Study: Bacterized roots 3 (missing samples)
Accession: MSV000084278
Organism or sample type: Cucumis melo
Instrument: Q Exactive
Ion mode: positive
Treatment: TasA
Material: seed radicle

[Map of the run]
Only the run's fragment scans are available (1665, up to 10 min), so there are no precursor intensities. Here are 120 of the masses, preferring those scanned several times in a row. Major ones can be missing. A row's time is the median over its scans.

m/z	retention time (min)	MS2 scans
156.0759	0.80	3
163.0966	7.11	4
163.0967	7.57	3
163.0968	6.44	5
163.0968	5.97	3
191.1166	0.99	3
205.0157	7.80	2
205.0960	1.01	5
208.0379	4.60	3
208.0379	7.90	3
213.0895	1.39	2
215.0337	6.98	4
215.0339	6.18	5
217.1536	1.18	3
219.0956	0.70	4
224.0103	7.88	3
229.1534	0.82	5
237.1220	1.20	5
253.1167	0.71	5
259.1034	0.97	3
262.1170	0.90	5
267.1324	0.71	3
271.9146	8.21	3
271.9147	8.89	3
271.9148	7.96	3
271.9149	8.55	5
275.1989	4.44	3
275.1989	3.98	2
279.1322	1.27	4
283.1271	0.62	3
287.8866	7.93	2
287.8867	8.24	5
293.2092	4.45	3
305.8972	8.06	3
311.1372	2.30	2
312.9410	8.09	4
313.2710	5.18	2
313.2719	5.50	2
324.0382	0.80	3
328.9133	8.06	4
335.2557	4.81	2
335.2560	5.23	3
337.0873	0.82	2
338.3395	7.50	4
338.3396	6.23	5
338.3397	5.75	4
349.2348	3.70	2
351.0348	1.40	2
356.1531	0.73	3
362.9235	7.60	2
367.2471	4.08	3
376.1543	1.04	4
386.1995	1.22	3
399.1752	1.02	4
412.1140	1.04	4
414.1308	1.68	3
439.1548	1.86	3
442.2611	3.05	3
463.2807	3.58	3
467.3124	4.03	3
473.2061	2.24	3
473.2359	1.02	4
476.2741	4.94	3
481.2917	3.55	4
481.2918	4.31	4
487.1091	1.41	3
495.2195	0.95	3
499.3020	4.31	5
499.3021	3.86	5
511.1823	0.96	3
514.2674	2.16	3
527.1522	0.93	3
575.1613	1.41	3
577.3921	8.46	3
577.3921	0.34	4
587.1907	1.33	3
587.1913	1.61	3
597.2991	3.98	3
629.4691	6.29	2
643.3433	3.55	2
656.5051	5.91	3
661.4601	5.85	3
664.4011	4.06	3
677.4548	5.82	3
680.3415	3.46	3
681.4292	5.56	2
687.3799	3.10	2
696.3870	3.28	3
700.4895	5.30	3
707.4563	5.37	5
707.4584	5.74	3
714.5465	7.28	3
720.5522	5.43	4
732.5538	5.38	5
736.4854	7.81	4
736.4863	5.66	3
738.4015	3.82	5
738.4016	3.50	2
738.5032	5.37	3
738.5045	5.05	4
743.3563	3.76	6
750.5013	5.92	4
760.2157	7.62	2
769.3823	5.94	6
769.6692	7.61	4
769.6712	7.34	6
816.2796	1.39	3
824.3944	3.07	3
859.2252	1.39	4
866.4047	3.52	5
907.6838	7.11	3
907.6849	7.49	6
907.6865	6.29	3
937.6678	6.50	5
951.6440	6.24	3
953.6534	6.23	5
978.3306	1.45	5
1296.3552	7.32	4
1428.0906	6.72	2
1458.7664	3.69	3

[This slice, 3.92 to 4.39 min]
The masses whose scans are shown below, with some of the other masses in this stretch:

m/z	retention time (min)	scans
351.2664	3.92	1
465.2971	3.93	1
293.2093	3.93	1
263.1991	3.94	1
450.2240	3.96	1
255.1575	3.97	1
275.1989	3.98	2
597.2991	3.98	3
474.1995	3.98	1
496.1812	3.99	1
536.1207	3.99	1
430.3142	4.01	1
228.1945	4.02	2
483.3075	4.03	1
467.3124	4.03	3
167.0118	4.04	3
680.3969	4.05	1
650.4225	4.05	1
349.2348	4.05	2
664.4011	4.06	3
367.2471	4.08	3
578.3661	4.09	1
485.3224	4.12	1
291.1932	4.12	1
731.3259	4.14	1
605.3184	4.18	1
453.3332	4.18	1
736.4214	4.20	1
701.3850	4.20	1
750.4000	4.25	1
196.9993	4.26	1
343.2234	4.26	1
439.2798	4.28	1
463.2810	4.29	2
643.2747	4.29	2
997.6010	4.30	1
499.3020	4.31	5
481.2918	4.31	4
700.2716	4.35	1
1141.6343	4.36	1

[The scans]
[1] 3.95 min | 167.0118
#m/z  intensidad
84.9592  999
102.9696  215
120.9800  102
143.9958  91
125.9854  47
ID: Reads as inorganic or metal-containing ion. (p = 0.80)

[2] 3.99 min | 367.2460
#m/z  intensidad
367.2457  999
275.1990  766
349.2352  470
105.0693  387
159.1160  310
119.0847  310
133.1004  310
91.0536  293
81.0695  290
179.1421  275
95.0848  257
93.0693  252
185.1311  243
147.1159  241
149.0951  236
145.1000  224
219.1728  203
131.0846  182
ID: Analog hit: FA 18:2;O3 | [M+H-H2O]+ | delta +56.0262 | +C3H4O. 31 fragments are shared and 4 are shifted. Ion formula C21H35O5+. Treat the relationship as a lead only.
Annotated peaks:
367.2457 C21H35O5+ precursor
349.2352 C21H33O4+
275.1990 C18H27O2+
179.1421 C12H19O+
159.1160 C12H15+
149.0951 C10H13O+
147.1159 C11H15+
145.1000 C11H13+
133.1004 C10H13+
131.0846 C10H11+
119.0847 C9H11+
105.0693 C8H9+
95.0848 C7H11+
93.0693 C7H9+
91.0536 C7H7+
81.0695 C6H9+

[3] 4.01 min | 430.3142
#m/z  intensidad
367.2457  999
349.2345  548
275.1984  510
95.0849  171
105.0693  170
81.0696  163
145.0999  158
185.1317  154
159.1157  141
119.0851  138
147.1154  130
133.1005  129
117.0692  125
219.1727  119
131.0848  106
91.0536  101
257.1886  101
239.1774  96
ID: Tentative formulas, best first: C23H44NO6+ 0.52. Under C23H44NO6+: fragments: 367.2457 C21H35O5+, 349.2345 C21H33O4+, 219.1727 C15H23O+, 185.1317 C14H17+, 159.1157 C12H15+, 147.1154 C11H15+, 145.0999 C11H13+, 133.1005 C10H13+, 131.0848 C10H11+, 119.0851 C9H11+, 117.0692 C9H9+, 105.0693 C8H9+, 95.0849 C7H11+, 91.0536 C7H7+, 81.0696 C6H9+.

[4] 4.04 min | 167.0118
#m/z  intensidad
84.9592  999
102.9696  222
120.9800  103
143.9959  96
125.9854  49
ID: Reads as inorganic or metal-containing ion. (p = 0.80)

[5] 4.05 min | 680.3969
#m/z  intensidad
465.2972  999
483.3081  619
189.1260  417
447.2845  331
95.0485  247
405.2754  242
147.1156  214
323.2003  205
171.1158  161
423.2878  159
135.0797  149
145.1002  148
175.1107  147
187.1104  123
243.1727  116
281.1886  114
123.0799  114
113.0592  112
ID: C36H58NO11+; most likely C36H54O11 as [M+NH4]+. No structure assigned. (p = 0.90).
Annotated peaks:
483.3081 C30H43O5+
423.2878 C28H39O3+
281.1886 C20H25O+
243.1727 C17H23O+
189.1260 C13H17O+
187.1104 C13H15O+
175.1107 C12H15O+
171.1158 C13H15+
147.1156 C11H15+
145.1002 C11H13+
135.0797 C9H11O+
123.0799 C8H11O+
113.0592 C6H9O2+
95.0485 C6H7O+

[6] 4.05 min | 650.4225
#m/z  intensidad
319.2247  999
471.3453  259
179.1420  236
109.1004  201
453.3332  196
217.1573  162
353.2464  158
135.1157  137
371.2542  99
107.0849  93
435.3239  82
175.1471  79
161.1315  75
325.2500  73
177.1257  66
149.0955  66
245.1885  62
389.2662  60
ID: C36H60NO9+; most likely C36H56O9 as [M+NH4]+. No structure assigned. (p = 0.81).
Chance of each structure for C36H56O9 [M+NH4]+:
0.14 CC(C)=CC1CC(C)(O)C2C(CC3(C)C4CC=C5C(CCC(OC6OC(CO)C(O)C(O)C6O)C5(C)C)C4(C)C(=O)CC23C)O1 (in silico)
0.86 something else
Annotated peaks:
471.3453 C30H47O4+
453.3332 C30H45O3+
389.2662 C24H37O4+
371.2542 C24H35O3+
353.2464 C24H33O2+
325.2500 C23H33O+
319.2247 C20H31O3+
245.1885 C17H25O+
217.1573 C15H21O+
179.1420 C12H19O+
177.1257 C12H17O+
175.1471 C13H19+
161.1315 C12H17+
149.0955 C10H13O+
135.1157 C10H15+
109.1004 C8H13+
107.0849 C8H11+

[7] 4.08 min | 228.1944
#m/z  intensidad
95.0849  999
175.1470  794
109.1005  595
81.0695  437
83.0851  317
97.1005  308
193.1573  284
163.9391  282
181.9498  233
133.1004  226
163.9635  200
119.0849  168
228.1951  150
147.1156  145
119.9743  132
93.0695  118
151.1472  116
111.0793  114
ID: Ion formula C13H26NO2+; adduct and structure open. (p = 1.00).
Annotated peaks:
228.1951 C13H26NO2+ precursor
193.1573 C13H21O+
175.1470 C13H19+
151.1472 C11H19+
147.1156 C11H15+
133.1004 C10H13+
119.0849 C9H11+
111.0793 C7H11O+
109.1005 C8H13+
97.1005 C7H13+
95.0849 C7H11+
93.0695 C7H9+
83.0851 C6H11+
81.0695 C6H9+

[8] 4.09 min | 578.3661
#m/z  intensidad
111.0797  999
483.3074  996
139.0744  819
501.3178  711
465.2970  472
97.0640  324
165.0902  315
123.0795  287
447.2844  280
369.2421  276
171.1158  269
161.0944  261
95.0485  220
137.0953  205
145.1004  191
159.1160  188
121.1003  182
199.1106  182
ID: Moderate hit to Cucurbitacin q1, C1(C(C)(O)C(=O)C=CC(C)(C)OC(C)=O)C(O)CC2(C)C3CC=C4C(CC(O)C(O)C4(C)C)C3(C)C(=O)CC12C; C32H48O8 as [M+NH4]+. The formula is firmer than the structure.
Annotated peaks:
501.3178 C30H45O6+
483.3074 C30H43O5+
465.2970 C30H41O4+
447.2844 C30H39O3+
171.1158 C13H15+
161.0944 C11H13O+
159.1160 C12H15+
145.1004 C11H13+
139.0744 C8H11O2+
137.0953 C9H13O+
123.0795 C8H11O+
121.1003 C9H13+
111.0797 C7H11O+
97.0640 C6H9O+
95.0485 C6H7O+

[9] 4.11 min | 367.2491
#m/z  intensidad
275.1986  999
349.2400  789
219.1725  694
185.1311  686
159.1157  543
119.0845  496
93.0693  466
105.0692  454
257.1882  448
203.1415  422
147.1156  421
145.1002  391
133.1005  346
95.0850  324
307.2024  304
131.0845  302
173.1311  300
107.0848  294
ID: Tentative formulas, best first: C19H35N4OS+ 0.39. Fragments with one fitting formula: 173.1311 C13H17+, 159.1157 C12H15+, 147.1156 C11H15+, 145.1002 C11H13+, 133.1005 C10H13+, 131.0845 C10H11+, 119.0845 C9H11+, 107.0848 C8H11+, 105.0692 C8H9+, 95.0850 C7H11+, 93.0693 C7H9+.

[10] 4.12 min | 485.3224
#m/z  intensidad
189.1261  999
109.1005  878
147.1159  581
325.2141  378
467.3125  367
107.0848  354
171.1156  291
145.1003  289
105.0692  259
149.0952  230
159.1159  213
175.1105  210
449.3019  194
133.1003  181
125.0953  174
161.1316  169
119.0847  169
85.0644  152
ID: Ion formula C30H45O5+; adduct and structure open. (p = 1.00).
Annotated peaks:
467.3125 C30H43O4+
449.3019 C30H41O3+
325.2141 C22H29O2+
189.1261 C13H17O+
175.1105 C12H15O+
171.1156 C13H15+
161.1316 C12H17+
159.1159 C12H15+
149.0952 C10H13O+
147.1159 C11H15+
145.1003 C11H13+
133.1003 C10H13+
125.0953 C8H13O+
119.0847 C9H11+
109.1005 C8H13+
107.0848 C8H11+
105.0692 C8H9+
85.0644 C5H9O+

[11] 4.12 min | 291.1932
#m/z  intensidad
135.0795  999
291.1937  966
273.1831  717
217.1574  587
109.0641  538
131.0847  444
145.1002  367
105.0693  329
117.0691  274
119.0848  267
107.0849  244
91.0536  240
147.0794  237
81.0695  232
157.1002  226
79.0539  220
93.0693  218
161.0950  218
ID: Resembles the [M+H-2H2O]+ spectrum of FA 18:2;O3 (m/z 293.2111); the precursor differs by -H2. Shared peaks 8, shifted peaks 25. That gives C18H27O3+. Treat the relationship as a lead only.
Annotated peaks:
291.1937 C18H27O3+ precursor
273.1831 C18H25O2+
161.0950 C11H13O+
157.1002 C12H13+
147.0794 C10H11O+
145.1002 C11H13+
135.0795 C9H11O+
131.0847 C10H11+
119.0848 C9H11+
117.0691 C9H9+
109.0641 C7H9O+
107.0849 C8H11+
105.0693 C8H9+
93.0693 C7H9+
91.0536 C7H7+
81.0695 C6H9+
79.0539 C6H7+

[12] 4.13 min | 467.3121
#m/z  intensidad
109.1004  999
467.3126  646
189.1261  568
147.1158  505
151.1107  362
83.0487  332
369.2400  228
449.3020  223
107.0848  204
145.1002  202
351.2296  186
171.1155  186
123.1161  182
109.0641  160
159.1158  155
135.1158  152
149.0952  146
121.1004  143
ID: Ion formula C30H43O4+; adduct and structure open. (p = 0.97).
Annotated peaks:
467.3126 C30H43O4+ precursor
449.3020 C30H41O3+
369.2400 C24H33O3+
351.2296 C24H31O2+
189.1261 C13H17O+
171.1155 C13H15+
159.1158 C12H15+
151.1107 C10H15O+
149.0952 C10H13O+
147.1158 C11H15+
145.1002 C11H13+
135.1158 C10H15+
123.1161 C9H15+
121.1004 C9H13+
109.1004 C8H13+
109.0641 C7H9O+
107.0848 C8H11+
83.0487 C5H7O+

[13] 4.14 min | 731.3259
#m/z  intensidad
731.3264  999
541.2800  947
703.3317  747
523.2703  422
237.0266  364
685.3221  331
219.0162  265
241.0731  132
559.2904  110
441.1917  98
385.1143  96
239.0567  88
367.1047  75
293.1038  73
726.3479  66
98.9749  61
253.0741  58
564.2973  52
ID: Mass differences fit CO to 703.3317, CH2O2 to 685.3221.

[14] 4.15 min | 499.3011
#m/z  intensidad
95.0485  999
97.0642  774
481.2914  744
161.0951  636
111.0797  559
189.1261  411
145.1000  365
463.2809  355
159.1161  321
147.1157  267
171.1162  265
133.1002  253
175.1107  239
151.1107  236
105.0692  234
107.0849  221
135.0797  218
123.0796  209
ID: Ion formula C30H43O6+; adduct and structure open. (p = 1.00).
Annotated peaks:
481.2914 C30H41O5+
463.2809 C30H39O4+
189.1261 C13H17O+
175.1107 C12H15O+
171.1162 C13H15+
161.0951 C11H13O+
159.1161 C12H15+
151.1107 C10H15O+
147.1157 C11H15+
145.1000 C11H13+
135.0797 C9H11O+
133.1002 C10H13+
123.0796 C8H11O+
111.0797 C7H11O+
107.0849 C8H11+
105.0692 C8H9+
97.0642 C6H9O+
95.0485 C6H7O+

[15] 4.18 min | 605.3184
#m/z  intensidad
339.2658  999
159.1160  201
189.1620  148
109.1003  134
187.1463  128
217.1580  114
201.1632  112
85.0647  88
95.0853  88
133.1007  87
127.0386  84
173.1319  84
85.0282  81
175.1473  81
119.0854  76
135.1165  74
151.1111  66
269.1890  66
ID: Tentative formulas, best first: C35H45N2O7+ 0.17. Fragments with one fitting formula: 173.1319 C13H17+, 159.1160 C12H15+, 151.1111 C10H15O+, 135.1165 C10H15+, 133.1007 C10H13+, 127.0386 C6H7O3+, 119.0854 C9H11+, 109.1003 C8H13+, 95.0853 C7H11+, 85.0647 C5H9O+, 85.0282 C4H5O2+.

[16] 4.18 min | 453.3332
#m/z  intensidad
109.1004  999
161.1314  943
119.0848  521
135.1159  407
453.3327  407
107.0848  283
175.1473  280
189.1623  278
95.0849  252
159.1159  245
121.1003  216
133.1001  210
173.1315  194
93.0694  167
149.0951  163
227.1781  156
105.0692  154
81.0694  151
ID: Ion formula C30H45O3+; adduct and structure open. (p = 1.00).
Annotated peaks:
453.3327 C30H45O3+ precursor
227.1781 C17H23+
189.1623 C14H21+
175.1473 C13H19+
173.1315 C13H17+
161.1314 C12H17+
159.1159 C12H15+
149.0951 C10H13O+
135.1159 C10H15+
133.1001 C10H13+
121.1003 C9H13+
119.0848 C9H11+
109.1004 C8H13+
107.0848 C8H11+
105.0692 C8H9+
95.0849 C7H11+
93.0694 C7H9+
81.0694 C6H9+

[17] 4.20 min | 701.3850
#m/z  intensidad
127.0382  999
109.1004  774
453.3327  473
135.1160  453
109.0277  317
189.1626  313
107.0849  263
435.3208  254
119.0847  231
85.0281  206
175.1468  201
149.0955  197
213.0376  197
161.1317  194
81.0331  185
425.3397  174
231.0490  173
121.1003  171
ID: Tentative composition C39H57O11+. (p = 0.87).
Annotated peaks:
453.3327 C30H45O3+
425.3397 C29H45O2+
231.0490 C9H11O7+
213.0376 C9H9O6+
189.1626 C14H21+
175.1468 C13H19+
161.1317 C12H17+
149.0955 C10H13O+
135.1160 C10H15+
127.0382 C6H7O3+
121.1003 C9H13+
119.0847 C9H11+
109.1004 C8H13+
109.0277 C6H5O2+
107.0849 C8H11+
85.0281 C4H5O2+
81.0331 C5H5O+

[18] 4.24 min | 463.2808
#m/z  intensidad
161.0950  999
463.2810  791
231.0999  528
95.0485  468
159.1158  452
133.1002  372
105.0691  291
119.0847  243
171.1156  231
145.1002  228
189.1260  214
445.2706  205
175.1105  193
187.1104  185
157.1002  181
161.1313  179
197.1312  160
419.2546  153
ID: Ion formula C30H39O4+; adduct and structure open. (p = 0.90).
Annotated peaks:
463.2810 C30H39O4+ precursor
445.2706 C30H37O3+
419.2546 C28H35O3+
231.0999 C14H15O3+
197.1312 C15H17+
189.1260 C13H17O+
187.1104 C13H15O+
175.1105 C12H15O+
171.1156 C13H15+
161.1313 C12H17+
161.0950 C11H13O+
159.1158 C12H15+
157.1002 C12H13+
145.1002 C11H13+
133.1002 C10H13+
119.0847 C9H11+
105.0691 C8H9+
95.0485 C6H7O+

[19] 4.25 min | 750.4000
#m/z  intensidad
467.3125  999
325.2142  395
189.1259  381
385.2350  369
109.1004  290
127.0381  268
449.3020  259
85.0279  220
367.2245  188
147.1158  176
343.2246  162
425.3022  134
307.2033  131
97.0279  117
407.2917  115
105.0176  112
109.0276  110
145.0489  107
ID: C39H60NO13+; most likely C39H56O13 as [M+NH4]+. No structure assigned. (p = 0.81).
Chance of each structure for C39H56O13 [M+NH4]+:
0.17 CC(C)=CC1CC(C)(O)C2C(CC3(C)C4CC=C5C(CC(OC6OC(COC(=O)CC(=O)O)C(O)C(O)C6O)C(=O)C5(C)C)C4(C)C(=O)CC23C)O1 (in silico)
0.83 something else
Annotated peaks:
467.3125 C30H43O4+
449.3020 C30H41O3+
425.3022 C28H41O3+
407.2917 C28H39O2+
385.2350 C24H33O4+
367.2245 C24H31O3+
343.2246 C22H31O3+
325.2142 C22H29O2+
307.2033 C22H27O+
189.1259 C13H17O+
147.1158 C11H15+
145.0489 C6H9O4+
127.0381 C6H7O3+
109.1004 C8H13+
109.0276 C6H5O2+
105.0176 C3H5O4+
97.0279 C5H5O2+
85.0279 C4H5O2+

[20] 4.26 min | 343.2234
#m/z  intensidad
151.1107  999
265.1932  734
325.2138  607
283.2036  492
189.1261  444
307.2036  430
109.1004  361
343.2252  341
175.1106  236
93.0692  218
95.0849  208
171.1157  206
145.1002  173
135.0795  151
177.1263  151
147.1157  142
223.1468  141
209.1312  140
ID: Ion formula C22H31O3+; adduct and structure open. (p = 1.00).
Annotated peaks:
343.2252 C22H31O3+ precursor
325.2138 C22H29O2+
307.2036 C22H27O+
283.2036 C20H27O+
265.1932 C20H25+
223.1468 C17H19+
209.1312 C16H17+
189.1261 C13H17O+
177.1263 C12H17O+
175.1106 C12H15O+
171.1157 C13H15+
151.1107 C10H15O+
147.1157 C11H15+
145.1002 C11H13+
135.0795 C9H11O+
109.1004 C8H13+
95.0849 C7H11+
93.0692 C7H9+

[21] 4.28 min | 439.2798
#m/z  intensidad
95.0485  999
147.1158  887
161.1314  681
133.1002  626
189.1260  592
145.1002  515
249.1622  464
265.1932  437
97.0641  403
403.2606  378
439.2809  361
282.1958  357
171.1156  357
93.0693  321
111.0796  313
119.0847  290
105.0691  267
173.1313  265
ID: Ion formula C28H39O4+; adduct and structure open. (p = 0.98).
Annotated peaks:
439.2809 C28H39O4+ precursor
403.2606 C28H35O2+
282.1958 C20H26O+•
265.1932 C20H25+
249.1622 C19H21+
189.1260 C13H17O+
173.1313 C13H17+
171.1156 C13H15+
161.1314 C12H17+
147.1158 C11H15+
145.1002 C11H13+
133.1002 C10H13+
119.0847 C9H11+
111.0796 C7H11O+
105.0691 C8H9+
97.0641 C6H9O+
95.0485 C6H7O+
93.0693 C7H9+

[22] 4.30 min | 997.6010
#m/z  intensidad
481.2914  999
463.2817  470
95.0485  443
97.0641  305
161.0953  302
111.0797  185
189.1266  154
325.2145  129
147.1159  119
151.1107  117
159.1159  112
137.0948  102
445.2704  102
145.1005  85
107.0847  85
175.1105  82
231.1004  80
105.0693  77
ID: Fragments with one fitting formula: 159.1159 C12H15+, 151.1107 C10H15O+, 147.1159 C11H15+, 145.1005 C11H13+, 111.0797 C7H11O+, 107.0847 C8H11+, 105.0693 C8H9+, 97.0641 C6H9O+, 95.0485 C6H7O+.

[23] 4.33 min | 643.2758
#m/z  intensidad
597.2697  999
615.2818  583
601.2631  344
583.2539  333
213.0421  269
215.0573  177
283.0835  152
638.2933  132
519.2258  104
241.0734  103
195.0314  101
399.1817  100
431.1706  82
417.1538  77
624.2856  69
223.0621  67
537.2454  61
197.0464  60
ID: Tentative formulas, best first: C32H43N4O8S+ 0.10. Mass differences fit CO to 615.2818, CH2O2 to 597.2697, C2H4O2 to 583.2539.

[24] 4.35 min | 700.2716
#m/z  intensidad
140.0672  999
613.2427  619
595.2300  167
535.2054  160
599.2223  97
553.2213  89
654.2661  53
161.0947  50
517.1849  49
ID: Level 4: C36H41F3N3O6P | [M+H]+.
Annotated peaks:
654.2661 C35H40F3N3O4P+
595.2300 C33H35F3N2O3P+
161.0947 C11H13O+
140.0672 C5H9F3N+

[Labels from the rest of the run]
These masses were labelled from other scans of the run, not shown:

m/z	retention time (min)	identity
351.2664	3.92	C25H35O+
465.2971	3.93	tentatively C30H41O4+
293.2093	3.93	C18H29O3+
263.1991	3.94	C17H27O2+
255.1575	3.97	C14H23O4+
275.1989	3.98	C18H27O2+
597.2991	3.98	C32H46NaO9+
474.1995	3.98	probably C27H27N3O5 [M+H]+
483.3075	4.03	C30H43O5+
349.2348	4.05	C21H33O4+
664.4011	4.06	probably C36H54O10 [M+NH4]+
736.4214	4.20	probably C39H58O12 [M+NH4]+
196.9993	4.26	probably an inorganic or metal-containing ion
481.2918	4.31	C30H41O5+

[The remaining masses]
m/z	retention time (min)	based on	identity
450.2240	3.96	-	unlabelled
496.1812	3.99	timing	probably [M+Na]+ of the molecule that gives 474.1995 (C27H27N3O5)
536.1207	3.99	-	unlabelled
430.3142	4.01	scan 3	unlabelled
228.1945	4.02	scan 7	C13H26NO2+
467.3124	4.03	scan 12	C30H43O4+
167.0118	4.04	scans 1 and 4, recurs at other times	probably an inorganic or metal-containing ion (perhaps background, or a peak's tail)
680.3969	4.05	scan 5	probably C36H54O11 [M+NH4]+
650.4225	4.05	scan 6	probably C36H56O9 [M+NH4]+
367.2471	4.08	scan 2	C21H35O5+
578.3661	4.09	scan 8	tentatively Cucurbitacin q1 or an isomer, C32H48O8 [M+NH4]+
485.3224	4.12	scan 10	C30H45O5+
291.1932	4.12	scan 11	C18H27O3+
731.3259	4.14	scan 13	unlabelled
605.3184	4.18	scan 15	unlabelled
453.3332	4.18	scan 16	C30H45O3+
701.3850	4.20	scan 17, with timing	probably [M+H-H2O]+ of the molecule that gives 736.4214 (C39H58O12)
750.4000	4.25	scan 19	probably C39H56O13 [M+NH4]+
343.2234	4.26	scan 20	C22H31O3+
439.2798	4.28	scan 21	C28H39O4+
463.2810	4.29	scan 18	C30H39O4+
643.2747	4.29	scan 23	unlabelled
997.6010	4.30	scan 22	unlabelled
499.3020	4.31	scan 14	C30H43O6+
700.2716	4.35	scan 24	probably C36H41F3N3O6P [M+H]+
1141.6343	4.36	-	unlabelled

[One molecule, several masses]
- At 3.98 min, 2 masses probably come from one molecule, C27H27N3O5: 474.1995 [M+H]+ and 496.1812 [M+Na]+.
- At 4.20 min, 2 masses probably come from one molecule, C39H58O12: 736.4214 [M+NH4]+ and 701.3850 [M+H-H2O]+.